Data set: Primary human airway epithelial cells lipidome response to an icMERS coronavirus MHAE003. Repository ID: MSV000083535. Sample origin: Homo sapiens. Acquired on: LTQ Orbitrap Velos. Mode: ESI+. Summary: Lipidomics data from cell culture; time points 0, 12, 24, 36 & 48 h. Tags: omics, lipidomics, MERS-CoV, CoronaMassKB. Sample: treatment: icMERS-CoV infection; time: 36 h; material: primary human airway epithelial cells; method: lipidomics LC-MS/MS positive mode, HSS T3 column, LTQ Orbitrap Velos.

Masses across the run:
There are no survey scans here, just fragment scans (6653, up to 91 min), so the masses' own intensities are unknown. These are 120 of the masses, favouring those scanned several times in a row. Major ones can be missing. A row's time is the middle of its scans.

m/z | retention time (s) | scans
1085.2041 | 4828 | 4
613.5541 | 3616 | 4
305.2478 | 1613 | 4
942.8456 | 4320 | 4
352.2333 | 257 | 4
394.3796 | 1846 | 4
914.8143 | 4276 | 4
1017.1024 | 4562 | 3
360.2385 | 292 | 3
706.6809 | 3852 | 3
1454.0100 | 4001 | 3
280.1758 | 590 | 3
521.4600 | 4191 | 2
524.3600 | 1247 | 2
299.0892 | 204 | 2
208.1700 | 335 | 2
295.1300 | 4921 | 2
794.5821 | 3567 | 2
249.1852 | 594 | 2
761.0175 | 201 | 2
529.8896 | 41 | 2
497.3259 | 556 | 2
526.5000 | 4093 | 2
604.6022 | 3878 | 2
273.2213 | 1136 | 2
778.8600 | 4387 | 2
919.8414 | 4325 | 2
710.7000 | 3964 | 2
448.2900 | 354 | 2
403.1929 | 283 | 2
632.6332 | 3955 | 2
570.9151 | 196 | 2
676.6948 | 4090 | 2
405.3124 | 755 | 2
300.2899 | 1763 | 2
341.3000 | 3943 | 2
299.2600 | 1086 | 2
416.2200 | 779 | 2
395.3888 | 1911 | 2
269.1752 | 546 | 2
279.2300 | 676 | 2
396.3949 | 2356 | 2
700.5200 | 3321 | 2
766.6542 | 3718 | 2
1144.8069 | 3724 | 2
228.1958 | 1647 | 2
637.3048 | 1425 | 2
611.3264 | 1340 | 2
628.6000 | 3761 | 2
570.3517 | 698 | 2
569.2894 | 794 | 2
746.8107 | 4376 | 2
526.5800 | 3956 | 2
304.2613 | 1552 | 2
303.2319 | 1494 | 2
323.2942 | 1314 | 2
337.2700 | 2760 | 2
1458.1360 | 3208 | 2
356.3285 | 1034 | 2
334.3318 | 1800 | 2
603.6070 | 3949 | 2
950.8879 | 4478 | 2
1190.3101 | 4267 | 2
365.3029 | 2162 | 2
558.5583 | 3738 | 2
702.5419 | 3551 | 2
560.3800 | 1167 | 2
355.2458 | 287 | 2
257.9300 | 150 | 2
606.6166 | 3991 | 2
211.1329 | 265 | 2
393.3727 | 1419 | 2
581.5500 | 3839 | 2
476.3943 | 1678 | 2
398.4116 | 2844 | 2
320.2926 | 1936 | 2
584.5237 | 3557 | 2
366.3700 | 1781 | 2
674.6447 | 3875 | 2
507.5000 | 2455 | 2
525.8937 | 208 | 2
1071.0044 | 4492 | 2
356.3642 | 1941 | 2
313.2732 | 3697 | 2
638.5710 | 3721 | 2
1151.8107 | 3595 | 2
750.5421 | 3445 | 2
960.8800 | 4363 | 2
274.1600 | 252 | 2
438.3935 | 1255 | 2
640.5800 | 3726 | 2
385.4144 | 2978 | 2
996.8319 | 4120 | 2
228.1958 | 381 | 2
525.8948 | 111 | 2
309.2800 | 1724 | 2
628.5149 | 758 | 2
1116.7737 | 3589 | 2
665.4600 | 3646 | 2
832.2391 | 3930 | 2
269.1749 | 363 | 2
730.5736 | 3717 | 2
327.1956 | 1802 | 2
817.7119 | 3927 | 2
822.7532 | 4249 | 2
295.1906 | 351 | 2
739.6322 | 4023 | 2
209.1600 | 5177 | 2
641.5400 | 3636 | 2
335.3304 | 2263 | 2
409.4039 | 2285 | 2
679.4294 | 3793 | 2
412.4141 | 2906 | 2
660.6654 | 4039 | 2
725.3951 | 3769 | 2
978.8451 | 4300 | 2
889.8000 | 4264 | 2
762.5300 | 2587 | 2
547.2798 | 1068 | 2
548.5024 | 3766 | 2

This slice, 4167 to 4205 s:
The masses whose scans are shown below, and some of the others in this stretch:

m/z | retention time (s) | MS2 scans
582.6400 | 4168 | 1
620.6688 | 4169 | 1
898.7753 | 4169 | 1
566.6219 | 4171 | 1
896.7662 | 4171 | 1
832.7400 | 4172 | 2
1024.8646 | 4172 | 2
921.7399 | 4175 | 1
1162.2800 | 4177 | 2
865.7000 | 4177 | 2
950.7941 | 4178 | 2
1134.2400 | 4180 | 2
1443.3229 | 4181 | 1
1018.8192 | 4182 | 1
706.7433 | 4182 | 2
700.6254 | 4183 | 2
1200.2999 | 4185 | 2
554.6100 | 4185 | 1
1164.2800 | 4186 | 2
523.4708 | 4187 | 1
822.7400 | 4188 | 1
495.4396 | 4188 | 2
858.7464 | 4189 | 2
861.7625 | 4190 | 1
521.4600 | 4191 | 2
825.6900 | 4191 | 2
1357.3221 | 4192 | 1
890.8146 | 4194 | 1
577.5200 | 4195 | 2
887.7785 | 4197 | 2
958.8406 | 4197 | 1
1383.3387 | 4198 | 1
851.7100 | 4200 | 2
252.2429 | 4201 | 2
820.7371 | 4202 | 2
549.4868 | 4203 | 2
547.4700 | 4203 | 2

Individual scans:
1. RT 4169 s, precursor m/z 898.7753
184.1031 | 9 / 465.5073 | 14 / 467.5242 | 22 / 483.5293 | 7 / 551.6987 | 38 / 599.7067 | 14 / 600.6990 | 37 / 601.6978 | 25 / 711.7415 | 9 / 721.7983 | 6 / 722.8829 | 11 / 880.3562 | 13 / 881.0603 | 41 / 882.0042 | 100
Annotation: The ion is C57H102NO6+. What was isolated is the M+2 isotope of that ion.

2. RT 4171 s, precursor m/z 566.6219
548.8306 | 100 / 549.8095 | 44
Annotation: Reads as inorganic or metal-containing ion. (p = 0.80)

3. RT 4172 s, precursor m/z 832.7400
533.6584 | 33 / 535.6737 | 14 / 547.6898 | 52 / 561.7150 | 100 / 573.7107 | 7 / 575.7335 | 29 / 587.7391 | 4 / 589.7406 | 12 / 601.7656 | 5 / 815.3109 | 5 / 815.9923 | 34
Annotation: The ion is C52H98NO6+. This scan alone may not settle the call.

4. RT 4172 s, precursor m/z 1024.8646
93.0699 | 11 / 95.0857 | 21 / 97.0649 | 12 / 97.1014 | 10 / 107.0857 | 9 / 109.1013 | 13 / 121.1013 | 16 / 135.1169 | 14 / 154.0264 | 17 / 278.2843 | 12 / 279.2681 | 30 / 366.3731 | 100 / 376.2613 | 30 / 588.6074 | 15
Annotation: Low-mass fragments fit 135.1169 C10H15+, 121.1013 C9H13+, 109.1013 C8H13+, 107.0857 C8H11+, 97.1014 C7H13+, 95.0857 C7H11+, 93.0699 C7H9+.

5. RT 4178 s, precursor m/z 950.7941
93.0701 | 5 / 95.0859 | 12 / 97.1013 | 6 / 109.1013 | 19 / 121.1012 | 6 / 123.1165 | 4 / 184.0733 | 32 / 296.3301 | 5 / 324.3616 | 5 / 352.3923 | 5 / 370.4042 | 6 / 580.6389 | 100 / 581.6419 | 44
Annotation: Low-mass fragments fit 121.1012 C9H13+, 109.1013 C8H13+, 97.1013 C7H13+, 95.0859 C7H11+.

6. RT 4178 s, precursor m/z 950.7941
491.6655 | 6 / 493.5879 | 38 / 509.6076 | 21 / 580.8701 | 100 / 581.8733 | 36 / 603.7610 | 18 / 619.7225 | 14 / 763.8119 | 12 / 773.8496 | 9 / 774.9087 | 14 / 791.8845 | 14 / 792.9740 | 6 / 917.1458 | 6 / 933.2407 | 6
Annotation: Best ion formula, uncertain: C57H108NO9+. This scan alone may not settle the call. Much of the strong signal is not assigned to this ion.

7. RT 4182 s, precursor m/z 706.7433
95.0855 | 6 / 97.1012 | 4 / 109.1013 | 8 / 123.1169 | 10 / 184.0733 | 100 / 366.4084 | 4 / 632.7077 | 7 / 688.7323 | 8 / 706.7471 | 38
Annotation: Low-mass fragments fit 123.1169 C9H15+, 109.1013 C8H13+, 95.0855 C7H11+.

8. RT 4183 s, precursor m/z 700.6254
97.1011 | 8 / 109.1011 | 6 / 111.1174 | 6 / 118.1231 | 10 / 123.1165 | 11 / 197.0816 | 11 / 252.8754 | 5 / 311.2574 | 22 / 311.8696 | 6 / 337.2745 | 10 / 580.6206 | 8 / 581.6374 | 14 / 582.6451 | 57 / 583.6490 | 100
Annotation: Low-mass fragments fit 123.1165 C9H15+, 118.1231 C6H16NO+, 111.1174 C8H15+, 109.1011 C8H13+, 97.1011 C7H13+.

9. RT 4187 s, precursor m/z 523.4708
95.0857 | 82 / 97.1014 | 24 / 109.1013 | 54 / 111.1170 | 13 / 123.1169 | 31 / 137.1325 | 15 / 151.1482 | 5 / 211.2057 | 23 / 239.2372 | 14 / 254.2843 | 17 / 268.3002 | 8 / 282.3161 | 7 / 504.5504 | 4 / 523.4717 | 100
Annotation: Best ion formula, uncertain: C33H63O4+.
Peak formulas, by exact mass: 95.0857 C7H11+ | 97.1014 C7H13+ | 109.1013 C8H13+ | 111.1170 C8H15+ | 123.1169 C9H15+ | 137.1325 C10H17+ | 151.1482 C11H19+ | 211.2057 C14H27O+ | 239.2372 C16H31O+ | 523.4717 precursor

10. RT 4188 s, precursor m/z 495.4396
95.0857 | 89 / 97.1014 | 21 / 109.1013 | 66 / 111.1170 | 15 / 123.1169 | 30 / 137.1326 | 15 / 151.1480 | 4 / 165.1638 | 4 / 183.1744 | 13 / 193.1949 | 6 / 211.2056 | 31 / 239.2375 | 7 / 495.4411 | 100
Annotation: Best ion formula, uncertain: C31H59O4+.
Peak formulas, by exact mass: 95.0857 C7H11+ | 97.1014 C7H13+ | 109.1013 C8H13+ | 111.1170 C8H15+ | 123.1169 C9H15+ | 137.1326 C10H17+ | 151.1480 C11H19+ | 165.1638 C12H21+ | 183.1744 C12H23O+ | 193.1949 C14H25+ | 211.2056 C14H27O+ | 239.2375 C16H31O+ | 495.4411 precursor

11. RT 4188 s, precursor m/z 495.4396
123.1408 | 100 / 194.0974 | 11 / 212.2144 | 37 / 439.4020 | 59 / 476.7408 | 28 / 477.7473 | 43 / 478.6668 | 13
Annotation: The ion is C31H59O4+. This scan alone may not settle the call.

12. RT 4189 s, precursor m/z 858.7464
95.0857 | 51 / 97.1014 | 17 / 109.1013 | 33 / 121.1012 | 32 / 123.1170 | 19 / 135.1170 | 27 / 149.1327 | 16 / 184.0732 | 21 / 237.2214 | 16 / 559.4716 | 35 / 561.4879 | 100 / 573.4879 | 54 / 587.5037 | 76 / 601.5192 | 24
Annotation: Best ion formula, uncertain: C54H100NO6+.
Peak formulas, by exact mass: 95.0857 C7H11+ | 97.1014 C7H13+ | 109.1013 C8H13+ | 121.1012 C9H13+ | 123.1170 C9H15+ | 135.1170 C10H15+ | 149.1327 C11H17+ | 237.2214 C16H29O+ | 559.4716 C36H63O4+ | 561.4879 C36H65O4+ | 573.4879 C37H65O4+ | 587.5037 C38H67O4+ | 601.5192 C39H69O4+

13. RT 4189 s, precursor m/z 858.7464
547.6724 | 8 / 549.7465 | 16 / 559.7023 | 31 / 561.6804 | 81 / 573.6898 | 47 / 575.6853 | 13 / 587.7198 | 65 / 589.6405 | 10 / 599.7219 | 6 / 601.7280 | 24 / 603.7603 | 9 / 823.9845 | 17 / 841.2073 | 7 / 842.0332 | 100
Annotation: The ion is C54H100NO6+. This scan alone may not settle the call.

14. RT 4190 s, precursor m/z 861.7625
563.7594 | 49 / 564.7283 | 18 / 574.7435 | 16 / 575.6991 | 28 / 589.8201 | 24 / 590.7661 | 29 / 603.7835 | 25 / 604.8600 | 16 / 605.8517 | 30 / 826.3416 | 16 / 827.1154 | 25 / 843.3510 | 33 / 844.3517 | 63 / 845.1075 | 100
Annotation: Best ion formula, uncertain: C53H101N2O6+. Another ion of the same compound would help confirm this.

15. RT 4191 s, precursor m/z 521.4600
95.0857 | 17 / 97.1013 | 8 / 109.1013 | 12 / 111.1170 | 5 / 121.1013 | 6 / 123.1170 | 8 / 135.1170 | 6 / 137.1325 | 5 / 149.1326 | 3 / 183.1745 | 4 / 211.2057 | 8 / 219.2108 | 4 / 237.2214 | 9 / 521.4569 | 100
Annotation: C33H61O4+; most likely C33H62O5 as [M+H-H2O]+. No structure assigned. (p = 0.95). Likely class: Glycerolipids.
Peak formulas, by exact mass: 95.0857 C7H11+ | 97.1013 C7H13+ | 109.1013 C8H13+ | 111.1170 C8H15+ | 121.1013 C9H13+ | 123.1170 C9H15+ | 135.1170 C10H15+ | 137.1325 C10H17+ | 149.1326 C11H17+ | 183.1745 C12H23O+ | 211.2057 C14H27O+ | 219.2108 C16H27+ | 237.2214 C16H29O+ | 521.4569 precursor

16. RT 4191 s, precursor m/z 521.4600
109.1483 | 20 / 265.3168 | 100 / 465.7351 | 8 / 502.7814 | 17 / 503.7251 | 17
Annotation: The ion is C33H61O4+. This scan alone may not settle the call.

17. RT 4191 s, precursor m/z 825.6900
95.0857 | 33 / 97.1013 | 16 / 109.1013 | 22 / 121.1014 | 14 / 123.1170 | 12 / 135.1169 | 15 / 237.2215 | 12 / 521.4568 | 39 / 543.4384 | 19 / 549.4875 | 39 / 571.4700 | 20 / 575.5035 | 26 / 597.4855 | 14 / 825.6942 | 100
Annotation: C51H94NaO6+; most likely C51H94O6 as [M+Na]+. No structure assigned. (p = 0.89). Likely class: Glycerolipids.
Peak formulas, by exact mass: 95.0857 C7H11+ | 97.1013 C7H13+ | 109.1013 C8H13+ | 121.1014 C9H13+ | 123.1170 C9H15+ | 135.1169 C10H15+ | 237.2215 C16H29O+ | 597.4855 C37H66NaO4+ | 825.6942 precursor

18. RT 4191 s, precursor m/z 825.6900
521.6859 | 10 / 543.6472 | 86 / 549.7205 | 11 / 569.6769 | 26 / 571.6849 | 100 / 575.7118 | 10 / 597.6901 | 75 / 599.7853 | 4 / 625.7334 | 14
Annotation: Best ion formula, uncertain: C51H94NaO6+. This scan alone may not settle the call.

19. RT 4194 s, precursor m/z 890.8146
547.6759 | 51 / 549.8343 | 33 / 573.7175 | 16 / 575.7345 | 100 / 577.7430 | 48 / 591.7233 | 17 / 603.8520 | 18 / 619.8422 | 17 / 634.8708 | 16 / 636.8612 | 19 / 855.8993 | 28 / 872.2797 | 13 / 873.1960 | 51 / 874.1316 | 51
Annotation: Best ion formula, uncertain: C56H108NO6+.

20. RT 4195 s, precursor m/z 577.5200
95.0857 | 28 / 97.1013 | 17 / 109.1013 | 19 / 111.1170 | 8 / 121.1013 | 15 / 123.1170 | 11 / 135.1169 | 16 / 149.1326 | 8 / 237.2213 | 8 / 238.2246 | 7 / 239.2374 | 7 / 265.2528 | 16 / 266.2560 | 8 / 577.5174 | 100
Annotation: The ion is C37H69O4+. (p = 1.00). Likely class: Glycerolipids.
Peak formulas, by exact mass: 95.0857 C7H11+ | 97.1013 C7H13+ | 109.1013 C8H13+ | 111.1170 C8H15+ | 121.1013 C9H13+ | 123.1170 C9H15+ | 135.1169 C10H15+ | 149.1326 C11H17+ | 237.2213 C16H29O+ | 239.2374 C16H31O+ | 265.2528 C18H33O+ | 577.5174 precursor

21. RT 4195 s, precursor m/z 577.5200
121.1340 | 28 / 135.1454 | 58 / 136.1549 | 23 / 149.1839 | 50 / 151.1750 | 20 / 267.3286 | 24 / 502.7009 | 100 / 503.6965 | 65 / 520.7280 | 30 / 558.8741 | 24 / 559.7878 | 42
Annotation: The ion is C37H69O4+. This scan alone may not settle the call.

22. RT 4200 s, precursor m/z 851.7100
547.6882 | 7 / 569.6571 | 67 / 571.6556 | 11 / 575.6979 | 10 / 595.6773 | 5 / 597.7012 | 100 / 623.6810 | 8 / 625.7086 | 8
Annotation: The ion is C53H96NaO6+. This scan alone may not settle the call.

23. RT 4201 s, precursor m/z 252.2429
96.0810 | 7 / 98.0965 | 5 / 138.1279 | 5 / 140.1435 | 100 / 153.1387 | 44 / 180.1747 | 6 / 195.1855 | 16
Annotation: C15H30N3+; most likely C15H29N3 as [M+H]+. No structure assigned. (p = 0.98).
Peak formulas, by exact mass: 96.0810 C6H10N+ (loss of C9H20N2) | 98.0965 C6H12N+ (loss of C9H18N2) | 138.1279 C9H16N+ (loss of C6H14N2) | 140.1435 C9H18N+ (loss of C6H12N2) | 153.1387 C9H17N2+ (loss of C6H13N) | 180.1747 C12H22N+ (loss of C3H8N2) | 195.1855 C12H23N2+ (loss of C3H7N)

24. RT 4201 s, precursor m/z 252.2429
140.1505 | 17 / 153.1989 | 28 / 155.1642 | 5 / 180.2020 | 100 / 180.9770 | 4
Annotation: The ion is C15H30N3+. This scan alone may not settle the call. Much of the strong signal is not assigned to this ion.

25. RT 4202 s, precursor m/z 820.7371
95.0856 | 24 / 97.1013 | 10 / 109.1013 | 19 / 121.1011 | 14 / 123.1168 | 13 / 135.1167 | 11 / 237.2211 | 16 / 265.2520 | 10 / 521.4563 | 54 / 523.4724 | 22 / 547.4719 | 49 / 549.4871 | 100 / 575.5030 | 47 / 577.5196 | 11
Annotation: triacylglycerol; TG 48:2; C51H94O6; [M+NH4]+.
Peak formulas, by exact mass: 95.0856 C7H11+ | 97.1013 C7H13+ | 109.1013 C8H13+ | 121.1011 C9H13+ | 123.1168 C9H15+ | 135.1167 C10H15+ | 237.2211 C16H29O+ | 265.2520 C18H33O+ | 521.4563 C33H61O4+ | 523.4724 C33H63O4+ | 547.4719 C35H63O4+ | 549.4871 C35H65O4+ | 575.5030 C37H67O4+ | 577.5196 C37H69O4+

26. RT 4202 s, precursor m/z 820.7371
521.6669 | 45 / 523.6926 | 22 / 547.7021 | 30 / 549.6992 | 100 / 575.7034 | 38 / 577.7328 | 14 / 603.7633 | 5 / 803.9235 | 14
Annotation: The ion is C51H98NO6+. This scan alone may not settle the call.

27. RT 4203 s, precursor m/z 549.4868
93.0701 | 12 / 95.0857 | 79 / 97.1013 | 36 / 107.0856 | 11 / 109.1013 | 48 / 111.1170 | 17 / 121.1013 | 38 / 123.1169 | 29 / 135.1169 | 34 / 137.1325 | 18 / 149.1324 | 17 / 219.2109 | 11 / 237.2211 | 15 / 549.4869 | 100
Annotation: C35H65O4+; most likely C35H66O5 as [M+H-H2O]+. No structure assigned. (p = 0.92). Likely class: Glycerolipids.
Peak formulas, by exact mass: 93.0701 C7H9+ | 95.0857 C7H11+ | 97.1013 C7H13+ | 107.0856 C8H11+ | 109.1013 C8H13+ | 111.1170 C8H15+ | 121.1013 C9H13+ | 123.1169 C9H15+ | 135.1169 C10H15+ | 137.1325 C10H17+ | 149.1324 C11H17+ | 219.2109 C16H27+ | 237.2211 C16H29O+ | 549.4869 precursor

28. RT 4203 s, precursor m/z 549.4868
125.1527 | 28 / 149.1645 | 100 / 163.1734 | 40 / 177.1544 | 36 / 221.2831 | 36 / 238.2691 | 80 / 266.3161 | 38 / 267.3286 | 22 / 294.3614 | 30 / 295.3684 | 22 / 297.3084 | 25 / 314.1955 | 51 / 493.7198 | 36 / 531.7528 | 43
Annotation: The ion is C35H65O4+. This scan alone may not settle the call.

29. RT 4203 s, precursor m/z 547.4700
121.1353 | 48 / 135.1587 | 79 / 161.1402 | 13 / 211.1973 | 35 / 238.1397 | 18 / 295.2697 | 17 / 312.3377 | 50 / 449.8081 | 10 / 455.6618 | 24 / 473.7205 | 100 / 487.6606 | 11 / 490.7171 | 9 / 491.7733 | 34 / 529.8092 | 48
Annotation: Best ion formula, uncertain: C35H63O4+. This scan alone may not settle the call.

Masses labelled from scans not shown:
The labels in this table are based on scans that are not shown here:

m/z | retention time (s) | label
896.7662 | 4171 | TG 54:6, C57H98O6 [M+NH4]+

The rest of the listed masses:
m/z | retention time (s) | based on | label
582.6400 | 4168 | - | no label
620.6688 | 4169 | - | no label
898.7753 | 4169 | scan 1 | perhaps an isotope peak of C57H102NO6+
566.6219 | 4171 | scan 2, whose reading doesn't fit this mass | no label
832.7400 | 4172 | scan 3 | probably C52H98NO6+
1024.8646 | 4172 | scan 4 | no label
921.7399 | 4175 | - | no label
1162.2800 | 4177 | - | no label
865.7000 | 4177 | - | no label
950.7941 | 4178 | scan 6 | tentatively C57H108NO9+ (the spectrum may be mixed)
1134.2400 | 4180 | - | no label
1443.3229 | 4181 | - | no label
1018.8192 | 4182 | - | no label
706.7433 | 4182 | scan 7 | no label
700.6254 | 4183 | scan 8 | no label
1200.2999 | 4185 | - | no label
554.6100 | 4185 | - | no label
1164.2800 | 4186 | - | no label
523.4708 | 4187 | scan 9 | tentatively C33H63O4+
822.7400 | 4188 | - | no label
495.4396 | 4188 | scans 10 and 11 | tentatively C31H59O4+
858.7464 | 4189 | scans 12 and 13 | tentatively C54H100NO6+
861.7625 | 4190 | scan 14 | tentatively C53H101N2O6+
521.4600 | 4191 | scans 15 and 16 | probably C33H62O5 [M+H-H2O]+
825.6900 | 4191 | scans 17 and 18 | probably C51H94O6 [M+Na]+
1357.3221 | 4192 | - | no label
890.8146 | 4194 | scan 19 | tentatively C56H108NO6+
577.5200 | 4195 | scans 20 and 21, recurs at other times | C37H69O4+ (perhaps background, or a peak's tail)
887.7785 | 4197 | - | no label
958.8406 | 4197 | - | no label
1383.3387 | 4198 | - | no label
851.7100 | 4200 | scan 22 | probably C53H96NaO6+
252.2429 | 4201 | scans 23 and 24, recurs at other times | probably C15H29N3 [M+H]+ (perhaps background, or a peak's tail)
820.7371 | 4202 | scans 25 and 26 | TG 48:2, C51H94O6 [M+NH4]+
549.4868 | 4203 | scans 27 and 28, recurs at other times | probably C35H66O5 [M+H-H2O]+ (perhaps background, or a peak's tail)
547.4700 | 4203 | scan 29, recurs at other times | tentatively C35H63O4+ (perhaps background, or a peak's tail)